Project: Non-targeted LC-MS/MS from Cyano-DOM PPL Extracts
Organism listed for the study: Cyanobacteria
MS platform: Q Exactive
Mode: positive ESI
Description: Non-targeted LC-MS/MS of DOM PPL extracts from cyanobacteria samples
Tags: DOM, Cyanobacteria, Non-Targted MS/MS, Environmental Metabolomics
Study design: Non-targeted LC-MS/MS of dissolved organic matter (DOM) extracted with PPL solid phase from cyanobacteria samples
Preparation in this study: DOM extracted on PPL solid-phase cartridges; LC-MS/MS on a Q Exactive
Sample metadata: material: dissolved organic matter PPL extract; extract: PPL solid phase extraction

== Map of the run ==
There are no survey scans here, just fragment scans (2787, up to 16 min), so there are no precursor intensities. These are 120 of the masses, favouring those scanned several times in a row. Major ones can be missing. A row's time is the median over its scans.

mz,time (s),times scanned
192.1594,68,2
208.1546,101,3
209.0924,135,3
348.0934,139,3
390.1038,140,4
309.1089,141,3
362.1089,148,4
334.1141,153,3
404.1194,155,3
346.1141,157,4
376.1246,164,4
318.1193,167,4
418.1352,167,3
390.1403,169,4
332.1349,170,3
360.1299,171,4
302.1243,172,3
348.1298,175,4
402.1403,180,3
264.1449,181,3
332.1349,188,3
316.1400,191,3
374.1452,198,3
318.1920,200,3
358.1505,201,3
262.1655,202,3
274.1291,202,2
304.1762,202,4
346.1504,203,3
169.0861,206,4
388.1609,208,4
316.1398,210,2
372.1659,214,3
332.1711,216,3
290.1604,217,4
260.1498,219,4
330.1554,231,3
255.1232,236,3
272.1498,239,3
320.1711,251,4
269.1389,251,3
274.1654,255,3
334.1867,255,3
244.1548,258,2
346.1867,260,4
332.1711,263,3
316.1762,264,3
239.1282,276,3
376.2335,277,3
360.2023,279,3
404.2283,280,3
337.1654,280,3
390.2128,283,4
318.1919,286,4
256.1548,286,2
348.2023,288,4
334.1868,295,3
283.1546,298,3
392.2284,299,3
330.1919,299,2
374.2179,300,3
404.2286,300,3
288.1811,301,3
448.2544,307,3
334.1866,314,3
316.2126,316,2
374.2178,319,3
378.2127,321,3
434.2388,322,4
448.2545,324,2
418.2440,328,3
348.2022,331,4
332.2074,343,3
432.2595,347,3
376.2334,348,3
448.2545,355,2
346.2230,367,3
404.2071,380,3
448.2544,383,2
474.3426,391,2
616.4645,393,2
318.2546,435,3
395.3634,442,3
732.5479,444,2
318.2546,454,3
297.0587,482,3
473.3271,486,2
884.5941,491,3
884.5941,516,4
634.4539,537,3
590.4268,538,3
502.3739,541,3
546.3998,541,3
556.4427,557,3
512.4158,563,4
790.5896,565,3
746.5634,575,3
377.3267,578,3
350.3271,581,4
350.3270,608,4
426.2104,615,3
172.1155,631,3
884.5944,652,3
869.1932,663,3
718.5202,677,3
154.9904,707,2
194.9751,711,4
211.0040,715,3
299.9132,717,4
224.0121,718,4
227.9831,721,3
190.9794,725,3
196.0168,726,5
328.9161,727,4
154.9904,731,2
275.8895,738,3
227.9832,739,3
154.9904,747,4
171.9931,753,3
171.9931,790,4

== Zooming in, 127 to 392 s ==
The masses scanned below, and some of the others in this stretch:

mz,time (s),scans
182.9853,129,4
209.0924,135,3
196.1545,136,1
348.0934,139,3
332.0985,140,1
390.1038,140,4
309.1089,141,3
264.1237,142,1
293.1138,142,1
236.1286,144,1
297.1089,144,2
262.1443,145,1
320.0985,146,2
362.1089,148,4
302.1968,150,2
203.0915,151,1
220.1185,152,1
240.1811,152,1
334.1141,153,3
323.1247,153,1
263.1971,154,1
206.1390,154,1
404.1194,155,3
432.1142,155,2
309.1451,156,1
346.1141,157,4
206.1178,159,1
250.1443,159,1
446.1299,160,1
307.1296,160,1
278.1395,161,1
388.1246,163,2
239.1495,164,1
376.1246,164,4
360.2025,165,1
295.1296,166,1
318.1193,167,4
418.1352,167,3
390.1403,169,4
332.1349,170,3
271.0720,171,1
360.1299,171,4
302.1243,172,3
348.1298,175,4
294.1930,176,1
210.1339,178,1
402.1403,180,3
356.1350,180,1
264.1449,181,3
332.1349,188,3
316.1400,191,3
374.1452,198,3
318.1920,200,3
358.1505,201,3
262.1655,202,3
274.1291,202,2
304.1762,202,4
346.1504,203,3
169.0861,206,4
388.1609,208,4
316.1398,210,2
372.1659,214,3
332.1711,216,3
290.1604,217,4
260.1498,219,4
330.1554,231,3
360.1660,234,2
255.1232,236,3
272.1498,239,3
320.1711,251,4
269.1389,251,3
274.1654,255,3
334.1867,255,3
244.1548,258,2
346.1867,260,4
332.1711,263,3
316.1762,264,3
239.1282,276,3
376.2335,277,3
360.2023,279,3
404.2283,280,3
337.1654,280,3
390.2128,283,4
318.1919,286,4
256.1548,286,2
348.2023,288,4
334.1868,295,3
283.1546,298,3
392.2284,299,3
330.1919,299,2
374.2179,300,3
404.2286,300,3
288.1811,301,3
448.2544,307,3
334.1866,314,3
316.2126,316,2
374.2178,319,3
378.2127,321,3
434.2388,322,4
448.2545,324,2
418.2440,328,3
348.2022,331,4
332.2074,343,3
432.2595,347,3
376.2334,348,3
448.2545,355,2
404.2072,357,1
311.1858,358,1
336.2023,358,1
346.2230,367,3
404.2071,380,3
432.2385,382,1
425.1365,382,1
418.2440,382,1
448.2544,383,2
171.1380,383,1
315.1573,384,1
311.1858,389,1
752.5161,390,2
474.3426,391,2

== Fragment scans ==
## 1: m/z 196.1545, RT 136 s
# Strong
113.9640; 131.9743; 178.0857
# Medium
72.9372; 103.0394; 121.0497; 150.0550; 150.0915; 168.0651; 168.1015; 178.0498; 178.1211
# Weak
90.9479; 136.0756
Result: Likely inorganic or metal-containing ion. This scan alone may not settle the call. Estimated probability 0.78.

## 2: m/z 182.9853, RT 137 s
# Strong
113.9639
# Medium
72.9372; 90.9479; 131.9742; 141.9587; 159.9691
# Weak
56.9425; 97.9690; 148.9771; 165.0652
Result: Likely inorganic or metal-containing ion. Estimated probability 0.80.

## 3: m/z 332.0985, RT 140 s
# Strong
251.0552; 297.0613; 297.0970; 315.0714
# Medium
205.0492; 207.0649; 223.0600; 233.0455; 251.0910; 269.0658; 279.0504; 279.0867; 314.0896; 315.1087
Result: Ion C13H18NO9+, likely [M+NH4]+ of C13H14O9; structure open. Estimated probability 0.87.
Peaks:
- 315.0714 C13H15O9+ loss of NH3
- 297.0613 C13H13O8+ loss of H2O + NH3
- 279.0504 C13H11O7+ loss of 2 H2O + NH3
- 269.0658 C12H13O7+ loss of CH5NO2
- 251.0552 C12H11O6+
- 233.0455 C12H9O5+
- 223.0600 C11H11O5+ loss of C2H7NO4
- 207.0649 C11H11O4+ loss of C2H7NO5
- 205.0492 C11H9O4+

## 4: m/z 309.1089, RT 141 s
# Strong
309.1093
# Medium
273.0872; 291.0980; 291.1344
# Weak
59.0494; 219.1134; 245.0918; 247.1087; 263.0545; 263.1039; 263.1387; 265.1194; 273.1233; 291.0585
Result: Ion C14H17N2O6+, likely [M+H]+ of C14H16N2O6; structure open. Estimated probability 0.83.
Peaks:
- 309.1093 C14H17N2O6+ precursor
- 291.0980 C14H15N2O5+ loss of H2O
- 273.0872 C14H13N2O4+ loss of 2 H2O
- 265.1194 C13H17N2O4+ loss of CO2
- 263.1039 C13H15N2O4+ loss of CH2O2
- 263.0545 C13H11O6+ loss of CH6N2
- 247.1087 C13H15N2O3+ loss of CH2O3
- 245.0918 C13H13N2O3+ loss of CH2O2 + H2O
- 219.1134 C12H15N2O2+ loss of C2H2O4
- 59.0494 C3H7O+

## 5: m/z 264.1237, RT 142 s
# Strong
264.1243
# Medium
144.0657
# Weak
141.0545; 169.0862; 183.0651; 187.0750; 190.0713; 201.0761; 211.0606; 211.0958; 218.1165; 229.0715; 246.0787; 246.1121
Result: Ion C14H18NO4+, likely [M+H]+ of C14H17NO4; structure open. Estimated probability 0.79.
Peaks:
- 264.1243 C14H18NO4+ precursor
- 246.1121 C14H16NO3+ loss of H2O
- 218.1165 C13H16NO2+ loss of CH2O2
- 211.0958 C11H15O4+ loss of C3H3N
- 187.0750 C12H11O2+ loss of C2H7NO2
- 183.0651 C9H11O4+ loss of C5H7N
- 169.0862 C9H13O3+ loss of C5H5NO
- 144.0657 C6H10NO3+ loss of C8H8O
- 141.0545 C7H9O3+ loss of C7H9NO

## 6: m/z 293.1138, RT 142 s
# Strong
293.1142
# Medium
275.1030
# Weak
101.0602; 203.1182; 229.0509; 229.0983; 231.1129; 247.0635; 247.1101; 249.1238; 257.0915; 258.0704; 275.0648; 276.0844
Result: Ion C14H17N2O5+, likely [M+H]+ of C14H16N2O5; structure open. Estimated probability 0.86.
Peaks:
- 293.1142 C14H17N2O5+ precursor
- 275.1030 C14H15N2O4+ loss of H2O
- 257.0915 C14H13N2O3+ loss of 2 H2O
- 249.1238 C13H17N2O3+ loss of CO2
- 231.1129 C13H15N2O2+ loss of CH2O3
- 229.0983 C13H13N2O2+ loss of CH2O2 + H2O
- 229.0509 C13H9O4+
- 203.1182 C12H15N2O+ loss of C2H2O4
- 101.0602 C5H9O2+ loss of C9H8N2O3

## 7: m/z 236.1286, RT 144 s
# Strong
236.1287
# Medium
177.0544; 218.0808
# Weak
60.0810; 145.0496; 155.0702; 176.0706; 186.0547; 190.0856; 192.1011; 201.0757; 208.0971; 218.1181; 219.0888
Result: Composition C13H18NO3+; not identified further. This scan alone may not settle the call. Estimated probability 0.94.
Ranked candidates for C13H17NO3 [M+H]+:
- Propylone, CCCNC(C)C(=O)c1ccc2c(c1)OCO2 (9%)
- CCCNC(C)C(=O)c1ccc(C(=O)O)cc1 (in silico) (6%)
- other (85%)
Peaks:
- 236.1287 C13H18NO3+ precursor
- 218.1181 C13H16NO2+ loss of H2O
- 208.0971 C11H14NO3+ loss of C2H4
- 192.1011 C11H14NO2+ loss of C2H4O
- 190.0856 C11H12NO2+ loss of C2H6O
- 177.0544 C10H9O3+ loss of C3H9N
- 176.0706 C10H10NO2+ loss of C3H8O
- 155.0702 C8H11O3+ loss of C5H7N
- 60.0810 C3H10N+ loss of C10H8O3

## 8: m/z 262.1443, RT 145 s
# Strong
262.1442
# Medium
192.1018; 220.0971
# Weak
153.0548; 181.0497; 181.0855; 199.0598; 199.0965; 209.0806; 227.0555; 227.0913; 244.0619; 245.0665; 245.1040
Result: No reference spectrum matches. Ranked ion formulas (unconfirmed): C15H20NO3+ 0.72. Assuming C15H20NO3+: peaks explained: 220.0971 C12H14NO3+, 192.1018 C11H14NO2+, 181.0855 C10H13O3+, 153.0548 C8H9O3+. Neutral losses: C3H6 to 220.0971.

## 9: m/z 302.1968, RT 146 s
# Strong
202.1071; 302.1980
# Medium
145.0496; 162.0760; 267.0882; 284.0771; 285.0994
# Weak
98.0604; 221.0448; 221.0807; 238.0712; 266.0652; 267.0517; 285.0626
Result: Tentative composition C15H28NO5+. Estimated probability 0.57.
Ranked candidates for C15H27NO5 [M+H]+:
- CC1(C)CC(O)CC(C)(C)N1CCOC(=O)CCC(=O)O (29%)
- CC1(C)CC(O)CC(C)(C)N1CCOC(=O)CCOC=O (10%)
- other (61%)
Peaks:
- 302.1980 C15H28NO5+ precursor
- 202.1071 C9H16NO4+ loss of C6H12O
- 162.0760 C6H12NO4+ loss of C9H16O
- 145.0496 C6H9O4+ loss of C9H19NO
- 98.0604 C5H8NO+

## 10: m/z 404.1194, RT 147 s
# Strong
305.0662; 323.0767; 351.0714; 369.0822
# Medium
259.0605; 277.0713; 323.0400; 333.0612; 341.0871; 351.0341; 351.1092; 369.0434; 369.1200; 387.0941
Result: Likely metal adduct ion. Estimated probability 0.65.

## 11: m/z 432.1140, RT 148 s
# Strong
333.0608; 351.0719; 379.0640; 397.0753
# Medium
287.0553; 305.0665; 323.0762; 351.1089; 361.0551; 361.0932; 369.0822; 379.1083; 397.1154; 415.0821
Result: Ion C17H22NO12+, likely [M+NH4]+ of C17H18O12; structure open. Estimated probability 0.90.
Peaks:
- 397.0753 C17H17O11+ loss of H2O + NH3
- 379.0640 C17H15O10+ loss of 2 H2O + NH3
- 369.0822 C16H17O10+ loss of CH5NO2
- 361.0551 C17H13O9+
- 351.0719 C16H15O9+
- 333.0608 C16H13O8+
- 323.0762 C15H15O8+ loss of C2H7NO4
- 305.0665 C15H13O7+
- 287.0553 C15H11O6+

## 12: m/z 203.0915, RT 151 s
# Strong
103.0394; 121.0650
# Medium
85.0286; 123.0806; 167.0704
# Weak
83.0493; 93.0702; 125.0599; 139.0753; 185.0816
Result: Composition C9H15O5+; not identified further. This scan alone may not settle the call. Estimated probability 0.93.
Peaks:
- 185.0816 C9H13O4+ loss of H2O
- 167.0704 C9H11O3+ loss of 2 H2O
- 139.0753 C8H11O2+ loss of CH2O2 + H2O
- 125.0599 C7H9O2+ loss of C2H6O3
- 123.0806 C8H11O+ loss of CH4O4
- 121.0650 C8H9O+
- 103.0394 C4H7O3+ loss of C5H8O2
- 93.0702 C7H9+ loss of C2H6O5
- 85.0286 C4H5O2+ loss of C5H10O3
- 83.0493 C5H7O+ loss of C4H8O4

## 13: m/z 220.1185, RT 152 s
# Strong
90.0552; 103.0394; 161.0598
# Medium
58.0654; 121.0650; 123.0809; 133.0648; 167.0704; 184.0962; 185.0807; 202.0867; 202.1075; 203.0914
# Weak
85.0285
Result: Composition C9H18NO5+; not identified further. Estimated probability 1.00.
Peaks:
- 203.0914 C9H15O5+ loss of NH3
- 202.1075 C9H16NO4+ loss of H2O
- 185.0807 C9H13O4+ loss of H2O + NH3
- 184.0962 C9H14NO3+ loss of 2 H2O
- 167.0704 C9H11O3+ loss of 2 H2O + NH3
- 123.0809 C8H11O+
- 121.0650 C8H9O+
- 103.0394 C4H7O3+ loss of C5H11NO2
- 90.0552 C3H8NO2+ loss of C6H10O3
- 85.0285 C4H5O2+ loss of C5H13NO3
- 58.0654 C3H8N+ loss of C6H10O5

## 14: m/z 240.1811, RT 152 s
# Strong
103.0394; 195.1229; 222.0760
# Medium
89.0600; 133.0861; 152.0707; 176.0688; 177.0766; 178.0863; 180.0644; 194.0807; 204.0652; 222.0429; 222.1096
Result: Composition C10H26NO5+; not identified further. This scan alone may not settle the call.

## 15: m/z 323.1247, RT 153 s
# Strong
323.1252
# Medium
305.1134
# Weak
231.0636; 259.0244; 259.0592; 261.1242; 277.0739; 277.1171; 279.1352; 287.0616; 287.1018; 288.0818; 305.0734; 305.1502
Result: Tentative composition C15H19N2O6+. Estimated probability 0.71.
Peaks:
- 323.1252 C15H19N2O6+ precursor
- 305.1134 C15H17N2O5+ loss of H2O
- 287.1018 C15H15N2O4+ loss of 2 H2O
- 279.1352 C14H19N2O4+ loss of CO2
- 277.1171 C14H17N2O4+ loss of CH2O2
- 261.1242 C14H17N2O3+ loss of CH2O3
- 259.0592 C14H11O5+

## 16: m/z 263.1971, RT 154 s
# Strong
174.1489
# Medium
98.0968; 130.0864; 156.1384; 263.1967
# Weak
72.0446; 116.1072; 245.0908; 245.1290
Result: Ion C12H27N2O4+, likely [M+H]+ of C12H26N2O4; structure open. Estimated probability 0.86.
Peaks:
- 263.1967 C12H27N2O4+ precursor
- 174.1489 C9H20NO2+ loss of C3H7NO2
- 156.1384 C9H18NO+ loss of C3H9NO3
- 130.0864 C6H12NO2+ loss of C6H15NO2
- 116.1072 C6H14NO+ loss of C6H13NO3
- 98.0968 C6H12N+ loss of C6H15NO4
- 72.0446 C3H6NO+ loss of C9H21NO3

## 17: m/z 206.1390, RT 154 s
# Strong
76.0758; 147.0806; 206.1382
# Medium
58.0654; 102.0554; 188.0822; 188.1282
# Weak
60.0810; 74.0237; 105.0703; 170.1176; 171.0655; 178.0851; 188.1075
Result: Composition C9H20NO4+; not identified further.

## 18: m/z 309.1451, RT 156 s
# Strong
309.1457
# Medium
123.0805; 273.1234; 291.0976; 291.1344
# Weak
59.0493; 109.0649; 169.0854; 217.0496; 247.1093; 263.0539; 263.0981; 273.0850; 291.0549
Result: Ion C15H21N2O5+, likely [M+H]+ of C15H20N2O5; structure open. Estimated probability 0.79.
Peaks:
- 309.1457 C15H21N2O5+ precursor
- 291.1344 C15H19N2O4+ loss of H2O
- 273.1234 C15H17N2O3+ loss of 2 H2O
- 247.1093 C13H15N2O3+ loss of C2H6O2
- 217.0496 C12H9O4+
- 169.0854 C9H13O3+ loss of C6H8N2O2
- 123.0805 C8H11O+ loss of C7H10N2O4
- 109.0649 C7H9O+
- 59.0493 C3H7O+

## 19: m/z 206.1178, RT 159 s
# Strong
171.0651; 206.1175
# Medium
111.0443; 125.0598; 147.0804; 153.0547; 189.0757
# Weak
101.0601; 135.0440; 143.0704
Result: Tentative composition C12H16NO2+. This spectrum alone may not be enough to confirm it.

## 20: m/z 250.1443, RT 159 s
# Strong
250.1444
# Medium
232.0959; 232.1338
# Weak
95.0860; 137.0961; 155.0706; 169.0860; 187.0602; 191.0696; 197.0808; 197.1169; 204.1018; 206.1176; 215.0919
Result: Tentative composition C14H20NO3+. Estimated probability 0.84.
Peaks:
- 250.1444 C14H20NO3+ precursor
- 232.1338 C14H18NO2+ loss of H2O
- 206.1176 C12H16NO2+ loss of C2H4O
- 204.1018 C12H14NO2+ loss of C2H6O
- 197.1169 C11H17O3+ loss of C3H3N
- 191.0696 C11H11O3+ loss of C3H9N
- 169.0860 C9H13O3+ loss of C5H7N
- 155.0706 C8H11O3+ loss of C6H9N
- 137.0961 C9H13O+ loss of C5H7NO2
- 95.0860 C7H11+ loss of C7H9NO3

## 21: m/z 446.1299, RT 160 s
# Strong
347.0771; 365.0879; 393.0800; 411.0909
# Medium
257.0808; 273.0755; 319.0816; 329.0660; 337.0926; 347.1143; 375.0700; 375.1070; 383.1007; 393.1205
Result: Tentative composition C18H24NO12+. Estimated probability 0.64.
Peaks:
- 411.0909 C18H19O11+ loss of H2O + NH3
- 393.0800 C18H17O10+ loss of 2 H2O + NH3
- 375.0700 C18H15O9+
- 365.0879 C17H17O9+
- 347.0771 C17H15O8+
- 337.0926 C16H17O8+ loss of C2H7NO4
- 329.0660 C17H13O7+
- 319.0816 C16H15O7+
- 273.0755 C15H13O5+
- 257.0808 C15H13O4+

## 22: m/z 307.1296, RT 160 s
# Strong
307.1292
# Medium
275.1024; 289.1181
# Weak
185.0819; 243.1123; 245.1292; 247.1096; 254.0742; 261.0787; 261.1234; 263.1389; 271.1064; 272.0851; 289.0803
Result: Ion C15H19N2O5+, likely [M+H]+ of C15H18N2O5; structure open. Estimated probability 0.80.
Peaks:
- 307.1292 C15H19N2O5+ precursor
- 289.1181 C15H17N2O4+ loss of H2O
- 275.1024 C14H15N2O4+ loss of CH4O
- 271.1064 C15H15N2O3+ loss of 2 H2O
- 263.1389 C14H19N2O3+ loss of CO2
- 261.1234 C14H17N2O3+ loss of CH2O2
- 247.1096 C13H15N2O3+ loss of C2H4O2
- 245.1292 C14H17N2O2+ loss of CH2O3
- 243.1123 C14H15N2O2+ loss of CH2O2 + H2O
- 185.0819 C9H13O4+ loss of C6H6N2O

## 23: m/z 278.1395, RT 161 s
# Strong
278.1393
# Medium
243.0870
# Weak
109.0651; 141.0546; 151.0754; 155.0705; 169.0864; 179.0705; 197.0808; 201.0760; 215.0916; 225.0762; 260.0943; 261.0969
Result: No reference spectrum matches. Formula: undetermined.

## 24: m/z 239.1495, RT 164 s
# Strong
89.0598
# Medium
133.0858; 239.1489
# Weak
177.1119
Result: Likely pentaethylene glycol, OCCOCCOCCOCCOCCO (C10H22O6, [M+H]+). Estimated probability 0.90. Class: Organooxygen compounds.
Ranked candidates for C10H22O6 [M+H]+:
- pentaethylene glycol, OCCOCCOCCOCCOCCO (90%)
- other (10%)
Peaks:
- 239.1489 C10H23O6+ precursor
- 177.1119 C8H17O4+ loss of C2H6O2
- 133.0858 C6H13O3+ loss of C4H10O3
- 89.0598 C4H9O2+ loss of C6H14O4

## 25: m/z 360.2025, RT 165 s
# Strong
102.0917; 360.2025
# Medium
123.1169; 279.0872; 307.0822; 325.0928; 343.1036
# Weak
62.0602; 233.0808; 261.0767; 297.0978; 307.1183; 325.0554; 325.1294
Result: Ion C17H30NO7+, likely [M+H]+ of C17H29NO7; structure open. Estimated probability 0.87.
Peaks:
- 360.2025 C17H30NO7+ precursor
- 123.1169 C9H15+
- 102.0917 C5H12NO+
- 62.0602 C2H8NO+

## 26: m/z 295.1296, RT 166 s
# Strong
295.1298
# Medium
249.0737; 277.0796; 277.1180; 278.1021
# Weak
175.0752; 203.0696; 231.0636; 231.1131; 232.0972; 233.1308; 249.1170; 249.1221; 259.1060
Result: Ion C14H19N2O5+, likely [M+H]+ of C14H18N2O5; structure open. Estimated probability 0.79.
Peaks:
- 295.1298 C14H19N2O5+ precursor
- 278.1021 C14H16NO5+ loss of NH3
- 277.1180 C14H17N2O4+ loss of H2O
- 249.1221 C13H17N2O3+ loss of CH2O2
- 232.0972 C13H14NO3+ loss of CH5NO2
- 231.1131 C13H15N2O2+ loss of CH2O2 + H2O
- 203.0696 C12H11O3+ loss of C2H8N2O2
- 175.0752 C11H11O2+ loss of C3H8N2O3

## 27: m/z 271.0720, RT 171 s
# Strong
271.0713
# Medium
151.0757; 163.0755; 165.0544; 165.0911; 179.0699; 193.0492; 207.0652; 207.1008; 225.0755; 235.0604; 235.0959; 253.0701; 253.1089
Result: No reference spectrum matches. Formula: undetermined. Neutral losses: HCl to 235.0959.

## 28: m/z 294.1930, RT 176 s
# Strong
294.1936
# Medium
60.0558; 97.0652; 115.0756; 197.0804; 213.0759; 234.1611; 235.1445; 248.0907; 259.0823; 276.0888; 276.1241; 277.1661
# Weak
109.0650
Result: Tentative composition C13H28NO6+. This scan alone may not settle the call.

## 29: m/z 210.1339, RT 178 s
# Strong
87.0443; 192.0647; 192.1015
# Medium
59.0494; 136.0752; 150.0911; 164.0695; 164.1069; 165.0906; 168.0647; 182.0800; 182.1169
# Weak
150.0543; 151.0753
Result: Tentative composition C8H20NO5+.

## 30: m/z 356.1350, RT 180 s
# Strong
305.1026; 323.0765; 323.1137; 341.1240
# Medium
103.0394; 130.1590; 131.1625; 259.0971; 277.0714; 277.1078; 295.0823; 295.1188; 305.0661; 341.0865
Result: Tentative composition C16H22NO8+. This scan alone may not settle the call.

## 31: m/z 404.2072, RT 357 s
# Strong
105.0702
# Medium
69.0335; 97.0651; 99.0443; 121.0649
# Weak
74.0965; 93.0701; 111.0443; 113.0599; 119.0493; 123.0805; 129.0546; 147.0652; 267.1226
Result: Ion C22H30NO6+, likely [M+NH4]+ of C22H26O6; structure open. Estimated probability 0.95.
Ranked candidates for C22H26O6 [M+NH4]+:
- Cc1ccc(C2OC3COC(c4ccc(C)cc4)OC3C(C(O)CO)O2)cc1 (47%)
- Cc1ccc(C2OCC(C(O)C(O)C3COC(c4ccc(C)cc4)O3)O2)cc1 (9%)
- Cc1ccccc1C1OC2COC(c3ccccc3C)OC2C(C(O)CO)O1 (4%)
- Cc1ccc(C2OCC(C3OC(c4ccc(C)cc4)OC3C(O)CO)O2)cc1 (3%)
- other (37%)
Peaks:
- 267.1226 C14H19O5+ loss of C8H11NO
- 147.0652 C6H11O4+
- 129.0546 C6H9O3+
- 123.0805 C8H11O+
- 121.0649 C8H9O+
- 119.0493 C8H7O+
- 113.0599 C6H9O2+
- 111.0443 C6H7O2+
- 105.0702 C8H9+
- 99.0443 C5H7O2+
- 97.0651 C6H9O+
- 93.0701 C7H9+
- 69.0335 C4H5O+

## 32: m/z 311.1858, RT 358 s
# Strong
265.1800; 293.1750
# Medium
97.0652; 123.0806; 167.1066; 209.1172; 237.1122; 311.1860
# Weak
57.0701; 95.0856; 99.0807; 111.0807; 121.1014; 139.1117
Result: Composition C17H27O5+; not identified further. Estimated probability 0.97.
Peaks:
- 311.1860 C17H27O5+ precursor
- 293.1750 C17H25O4+ loss of H2O
- 265.1800 C16H25O3+ loss of CH2O2
- 237.1122 C13H17O4+ loss of C4H10O
- 209.1172 C12H17O3+ loss of C5H10O2
- 167.1066 C10H15O2+ loss of C7H12O3
- 139.1117 C9H15O+ loss of C8H12O4
- 123.0806 C8H11O+ loss of C9H16O4
- 121.1014 C9H13+ loss of C8H14O5
- 111.0807 C7H11O+
- 99.0807 C6H11O+
- 97.0652 C6H9O+
- 95.0856 C7H11+
- 57.0701 C4H9+

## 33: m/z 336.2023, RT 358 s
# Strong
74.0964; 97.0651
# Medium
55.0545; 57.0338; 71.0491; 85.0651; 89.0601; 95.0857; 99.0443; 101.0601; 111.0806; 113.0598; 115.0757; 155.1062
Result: Composition C15H30NO7+; not identified further. Estimated probability 0.91.
Peaks:
- 155.1062 C9H15O2+ loss of C6H15NO5
- 115.0757 C6H11O2+
- 113.0598 C6H9O2+
- 111.0806 C7H11O+
- 101.0601 C5H9O2+
- 99.0443 C5H7O2+
- 97.0651 C6H9O+
- 95.0857 C7H11+
- 89.0601 C4H9O2+
- 85.0651 C5H9O+
- 71.0491 C4H7O+
- 57.0338 C3H5O+
- 55.0545 C4H7+

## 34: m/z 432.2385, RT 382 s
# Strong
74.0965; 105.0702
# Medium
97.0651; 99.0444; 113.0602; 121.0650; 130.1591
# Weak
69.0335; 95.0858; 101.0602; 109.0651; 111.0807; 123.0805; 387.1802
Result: Tentative composition C24H34NO6+. This scan alone may not settle the call. Estimated probability 0.72.
Peaks:
- 387.1802 C22H27O6+ loss of C2H7N
- 130.1591 C8H20N+
- 123.0805 C8H11O+
- 121.0650 C8H9O+
- 113.0602 C6H9O2+
- 111.0807 C7H11O+
- 109.0651 C7H9O+
- 105.0702 C8H9+
- 101.0602 C5H9O2+
- 99.0444 C5H7O2+
- 97.0651 C6H9O+
- 95.0858 C7H11+
- 74.0965 C4H12N+
- 69.0335 C4H5O+

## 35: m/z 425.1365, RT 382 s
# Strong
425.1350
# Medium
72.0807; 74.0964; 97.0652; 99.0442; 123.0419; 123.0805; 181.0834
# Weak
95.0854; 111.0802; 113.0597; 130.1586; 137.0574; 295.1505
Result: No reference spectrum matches. Formula: undetermined. Fragments with one fitting formula: 130.1586 C8H20N+, 95.0854 C7H11+, 74.0964 C4H12N+, 72.0807 C4H10N+.

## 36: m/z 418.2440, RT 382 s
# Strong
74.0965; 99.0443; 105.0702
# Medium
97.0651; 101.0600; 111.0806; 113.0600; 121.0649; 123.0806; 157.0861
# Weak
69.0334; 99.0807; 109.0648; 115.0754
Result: Tentative composition C20H36NO8+. Estimated probability 0.80.
Peaks:
- 157.0861 C8H13O3+
- 123.0806 C8H11O+
- 121.0649 C8H9O+
- 115.0754 C6H11O2+
- 113.0600 C6H9O2+
- 111.0806 C7H11O+
- 109.0648 C7H9O+
- 105.0702 C8H9+
- 101.0600 C5H9O2+
- 99.0807 C6H11O+
- 99.0443 C5H7O2+
- 97.0651 C6H9O+
- 69.0334 C4H5O+

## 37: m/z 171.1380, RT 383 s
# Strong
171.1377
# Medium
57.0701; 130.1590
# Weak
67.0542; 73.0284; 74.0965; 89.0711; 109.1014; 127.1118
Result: Tentative composition C10H19O2+. Estimated probability 0.55.
Ranked candidates for C10H20O3 [M+H-H2O]+:
- 2-hydroxyethyl octanoate, CCCCCCCC(=O)OCCO (45%)
- other (55%)
Peaks:
- 171.1377 C10H19O2+ precursor
- 127.1118 C8H15O+ loss of C2H4O
- 109.1014 C8H13+ loss of C2H6O2
- 73.0284 C3H5O2+ loss of C7H14
- 67.0542 C5H7+ loss of C5H12O2
- 57.0701 C4H9+ loss of C6H10O2

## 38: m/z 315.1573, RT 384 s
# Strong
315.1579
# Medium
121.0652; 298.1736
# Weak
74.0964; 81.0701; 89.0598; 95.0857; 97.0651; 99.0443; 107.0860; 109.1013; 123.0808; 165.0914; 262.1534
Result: Ion C17H24NaO4+, likely [M+Na]+ of C17H24O4; structure open. Estimated probability 0.81.
Peaks:
- 315.1579 C17H24NaO4+ precursor
- 165.0914 C10H13O2+ loss of C7H11NaO2
- 123.0808 C8H11O+ loss of C9H13NaO3
- 121.0652 C8H9O+ loss of C9H15NaO3
- 109.1013 C8H13+
- 107.0860 C8H11+
- 99.0443 C5H7O2+
- 97.0651 C6H9O+
- 95.0857 C7H11+
- 81.0701 C6H9+

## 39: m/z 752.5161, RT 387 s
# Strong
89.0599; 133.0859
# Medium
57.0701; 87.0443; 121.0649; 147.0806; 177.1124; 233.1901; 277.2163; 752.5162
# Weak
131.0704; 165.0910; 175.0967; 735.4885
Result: Likely CC(C)(C)CC(C)(C)c1ccc(OCCOCCOCCOCCOCCOCCOCCOCCOCCOCCOCCOCCO)cc1 (C38H70O13, [M+NH4]+). Estimated probability 0.74. Class: Benzene and substituted derivatives.
Ranked candidates for C38H70O13 [M+NH4]+:
- CC(C)(C)CC(C)(C)c1ccc(OCCOCCOCCOCCOCCOCCOCCOCCOCCOCCOCCOCCO)cc1 (74%)
- CCCCCCCCc1ccc(OCCOCCOCCOCCOCCOCCOCCOCCOCCOCCOCCOCCO)cc1 (4%)
- other (22%)
Peaks:
- 752.5162 C38H74NO13+ precursor
- 735.4885 C38H71O13+ loss of NH3
- 277.2163 C18H29O2+
- 233.1901 C16H25O+
- 177.1124 C8H17O4+
- 175.0967 C8H15O4+
- 165.0910 C10H13O2+
- 147.0806 C10H11O+
- 133.0859 C6H13O3+
- 131.0704 C6H11O3+
- 121.0649 C8H9O+
- 89.0599 C4H9O2+
- 87.0443 C4H7O2+
- 57.0701 C4H9+

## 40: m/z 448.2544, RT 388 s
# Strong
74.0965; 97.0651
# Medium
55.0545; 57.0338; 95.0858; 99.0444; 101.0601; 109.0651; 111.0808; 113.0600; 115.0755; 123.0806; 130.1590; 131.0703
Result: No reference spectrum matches. Ranked ion formulas (unconfirmed): C21H38NO9+ 0.53. Assuming C21H38NO9+: assigned product ions: 131.0703 C6H11O3+, 123.0806 C8H11O+, 115.0755 C6H11O2+, 113.0600 C6H9O2+, 111.0808 C7H11O+, 109.0651 C7H9O+, 101.0601 C5H9O2+, 99.0444 C5H7O2+, 97.0651 C6H9O+, 95.0858 C7H11+, 57.0338 C3H5O+, 55.0545 C4H7+.

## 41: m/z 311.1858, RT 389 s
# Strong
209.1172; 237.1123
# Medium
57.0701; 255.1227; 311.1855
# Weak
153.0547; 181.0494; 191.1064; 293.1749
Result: Ion C17H27O5+, likely [M+H]+ of C17H26O5; structure open. Estimated probability 0.83.
Peaks:
- 311.1855 C17H27O5+ precursor
- 293.1749 C17H25O4+ loss of H2O
- 255.1227 C13H19O5+ loss of C4H8
- 237.1123 C13H17O4+ loss of C4H10O
- 209.1172 C12H17O3+ loss of C5H10O2
- 191.1064 C12H15O2+ loss of C5H12O3
- 181.0494 C9H9O4+ loss of C8H18O
- 153.0547 C8H9O3+ loss of C9H18O2
- 57.0701 C4H9+

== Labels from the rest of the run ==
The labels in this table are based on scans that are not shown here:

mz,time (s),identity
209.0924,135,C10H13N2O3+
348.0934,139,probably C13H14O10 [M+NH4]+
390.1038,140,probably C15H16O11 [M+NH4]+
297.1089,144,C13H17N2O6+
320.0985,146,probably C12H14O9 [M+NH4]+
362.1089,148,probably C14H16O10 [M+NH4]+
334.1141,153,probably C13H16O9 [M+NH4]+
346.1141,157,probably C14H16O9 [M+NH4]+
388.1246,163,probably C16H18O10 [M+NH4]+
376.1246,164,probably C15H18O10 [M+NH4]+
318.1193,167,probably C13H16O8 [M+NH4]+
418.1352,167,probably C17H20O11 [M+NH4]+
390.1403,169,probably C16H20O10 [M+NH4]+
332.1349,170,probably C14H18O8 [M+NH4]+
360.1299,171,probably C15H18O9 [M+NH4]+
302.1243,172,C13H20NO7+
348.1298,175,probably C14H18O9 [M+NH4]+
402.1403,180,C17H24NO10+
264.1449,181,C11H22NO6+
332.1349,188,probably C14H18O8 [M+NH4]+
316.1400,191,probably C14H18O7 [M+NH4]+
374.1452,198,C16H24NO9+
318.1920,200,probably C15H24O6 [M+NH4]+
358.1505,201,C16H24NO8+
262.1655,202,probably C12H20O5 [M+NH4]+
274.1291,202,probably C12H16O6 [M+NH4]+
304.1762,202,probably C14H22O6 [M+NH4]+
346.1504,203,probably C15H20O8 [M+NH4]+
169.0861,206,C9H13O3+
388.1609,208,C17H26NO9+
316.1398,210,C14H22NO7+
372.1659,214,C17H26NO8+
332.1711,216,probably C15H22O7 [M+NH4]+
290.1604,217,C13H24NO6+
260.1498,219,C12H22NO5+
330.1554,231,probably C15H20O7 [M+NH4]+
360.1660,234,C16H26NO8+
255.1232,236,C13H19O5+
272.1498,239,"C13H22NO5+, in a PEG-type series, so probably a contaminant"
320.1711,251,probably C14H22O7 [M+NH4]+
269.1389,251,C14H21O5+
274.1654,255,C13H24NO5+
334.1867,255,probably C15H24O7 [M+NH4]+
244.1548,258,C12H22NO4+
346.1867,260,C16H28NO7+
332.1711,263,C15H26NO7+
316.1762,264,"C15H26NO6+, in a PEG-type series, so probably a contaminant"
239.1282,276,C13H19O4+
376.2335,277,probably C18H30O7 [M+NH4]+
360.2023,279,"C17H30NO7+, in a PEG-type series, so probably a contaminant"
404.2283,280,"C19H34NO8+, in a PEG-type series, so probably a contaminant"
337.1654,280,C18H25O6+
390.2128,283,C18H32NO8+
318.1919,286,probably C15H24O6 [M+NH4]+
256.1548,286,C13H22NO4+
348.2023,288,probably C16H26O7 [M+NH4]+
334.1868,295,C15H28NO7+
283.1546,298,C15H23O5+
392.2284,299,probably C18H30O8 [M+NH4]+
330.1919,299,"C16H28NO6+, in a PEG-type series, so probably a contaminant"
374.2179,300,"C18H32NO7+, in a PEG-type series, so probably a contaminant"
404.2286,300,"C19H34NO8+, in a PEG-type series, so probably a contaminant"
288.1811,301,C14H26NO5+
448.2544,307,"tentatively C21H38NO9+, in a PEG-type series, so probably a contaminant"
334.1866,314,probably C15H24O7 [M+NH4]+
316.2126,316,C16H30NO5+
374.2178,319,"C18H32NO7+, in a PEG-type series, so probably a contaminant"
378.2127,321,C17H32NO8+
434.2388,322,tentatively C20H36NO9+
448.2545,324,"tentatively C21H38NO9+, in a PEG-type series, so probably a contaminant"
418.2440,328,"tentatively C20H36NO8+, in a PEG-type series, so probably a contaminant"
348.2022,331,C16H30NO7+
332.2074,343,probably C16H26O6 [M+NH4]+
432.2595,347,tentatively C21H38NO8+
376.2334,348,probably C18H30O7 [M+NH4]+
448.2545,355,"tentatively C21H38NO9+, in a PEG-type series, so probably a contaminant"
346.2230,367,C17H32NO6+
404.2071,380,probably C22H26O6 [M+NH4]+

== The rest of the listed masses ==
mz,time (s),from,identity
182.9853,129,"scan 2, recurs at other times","probably an inorganic or metal-containing ion (perhaps background, or a peak's tail)"
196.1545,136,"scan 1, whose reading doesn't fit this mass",not assigned
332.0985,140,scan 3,probably C13H14O9 [M+NH4]+
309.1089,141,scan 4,probably C14H16N2O6 [M+H]+
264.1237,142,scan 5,probably C14H17NO4 [M+H]+
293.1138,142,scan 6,probably C14H16N2O5 [M+H]+
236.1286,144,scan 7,probably C13H18NO3+
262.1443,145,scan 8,not assigned
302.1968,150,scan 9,tentatively C15H28NO5+
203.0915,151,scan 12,probably C9H15O5+
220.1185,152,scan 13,C9H18NO5+
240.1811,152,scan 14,probably C10H26NO5+
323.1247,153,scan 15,tentatively C15H19N2O6+
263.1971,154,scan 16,probably C12H26N2O4 [M+H]+
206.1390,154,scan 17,probably C9H20NO4+
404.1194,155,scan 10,probably a metal adduct ion
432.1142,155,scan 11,probably C17H18O12 [M+NH4]+
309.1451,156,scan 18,probably C15H20N2O5 [M+H]+
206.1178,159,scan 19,tentatively C12H16NO2+
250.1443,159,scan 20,tentatively C14H20NO3+
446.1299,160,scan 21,tentatively C18H24NO12+
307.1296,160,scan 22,probably C15H18N2O5 [M+H]+
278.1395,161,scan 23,not assigned
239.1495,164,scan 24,"likely pentaethylene glycol, C10H22O6 [M+H]+, usually a lab contaminant"
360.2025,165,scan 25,probably C17H29NO7 [M+H]+
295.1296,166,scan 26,probably C14H18N2O5 [M+H]+
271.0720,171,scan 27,not assigned
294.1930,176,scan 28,tentatively C13H28NO6+
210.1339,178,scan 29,tentatively C8H20NO5+
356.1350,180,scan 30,tentatively C16H22NO8+
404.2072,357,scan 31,probably C22H26O6 [M+NH4]+
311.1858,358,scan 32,C17H27O5+
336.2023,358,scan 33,C15H30NO7+
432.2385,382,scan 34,tentatively C24H34NO6+
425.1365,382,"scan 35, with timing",probably [M+K]+ of the molecule that gives 404.2071 (C22H26O6)
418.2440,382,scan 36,"tentatively C20H36NO8+, in a PEG-type series, so probably a contaminant"
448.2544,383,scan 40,not assigned
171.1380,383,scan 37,tentatively C10H19O2+
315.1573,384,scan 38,probably C17H24O4 [M+Na]+
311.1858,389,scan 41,probably C17H26O5 [M+H]+
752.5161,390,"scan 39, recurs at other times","likely CC(C)(C)CC(C)(C)c1ccc(OCCOCCOCCOCCOCCOCCOCCOCCOCCOCCOCCOCCO)cc1, C38H70O13 [M+NH4]+, usually a lab contaminant (perhaps background, or a peak's tail)"
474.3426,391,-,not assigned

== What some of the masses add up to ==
- At 380 s, 2 masses probably come from one molecule, C22H26O6: 404.2071 [M+NH4]+ and 425.1365 [M+K]+.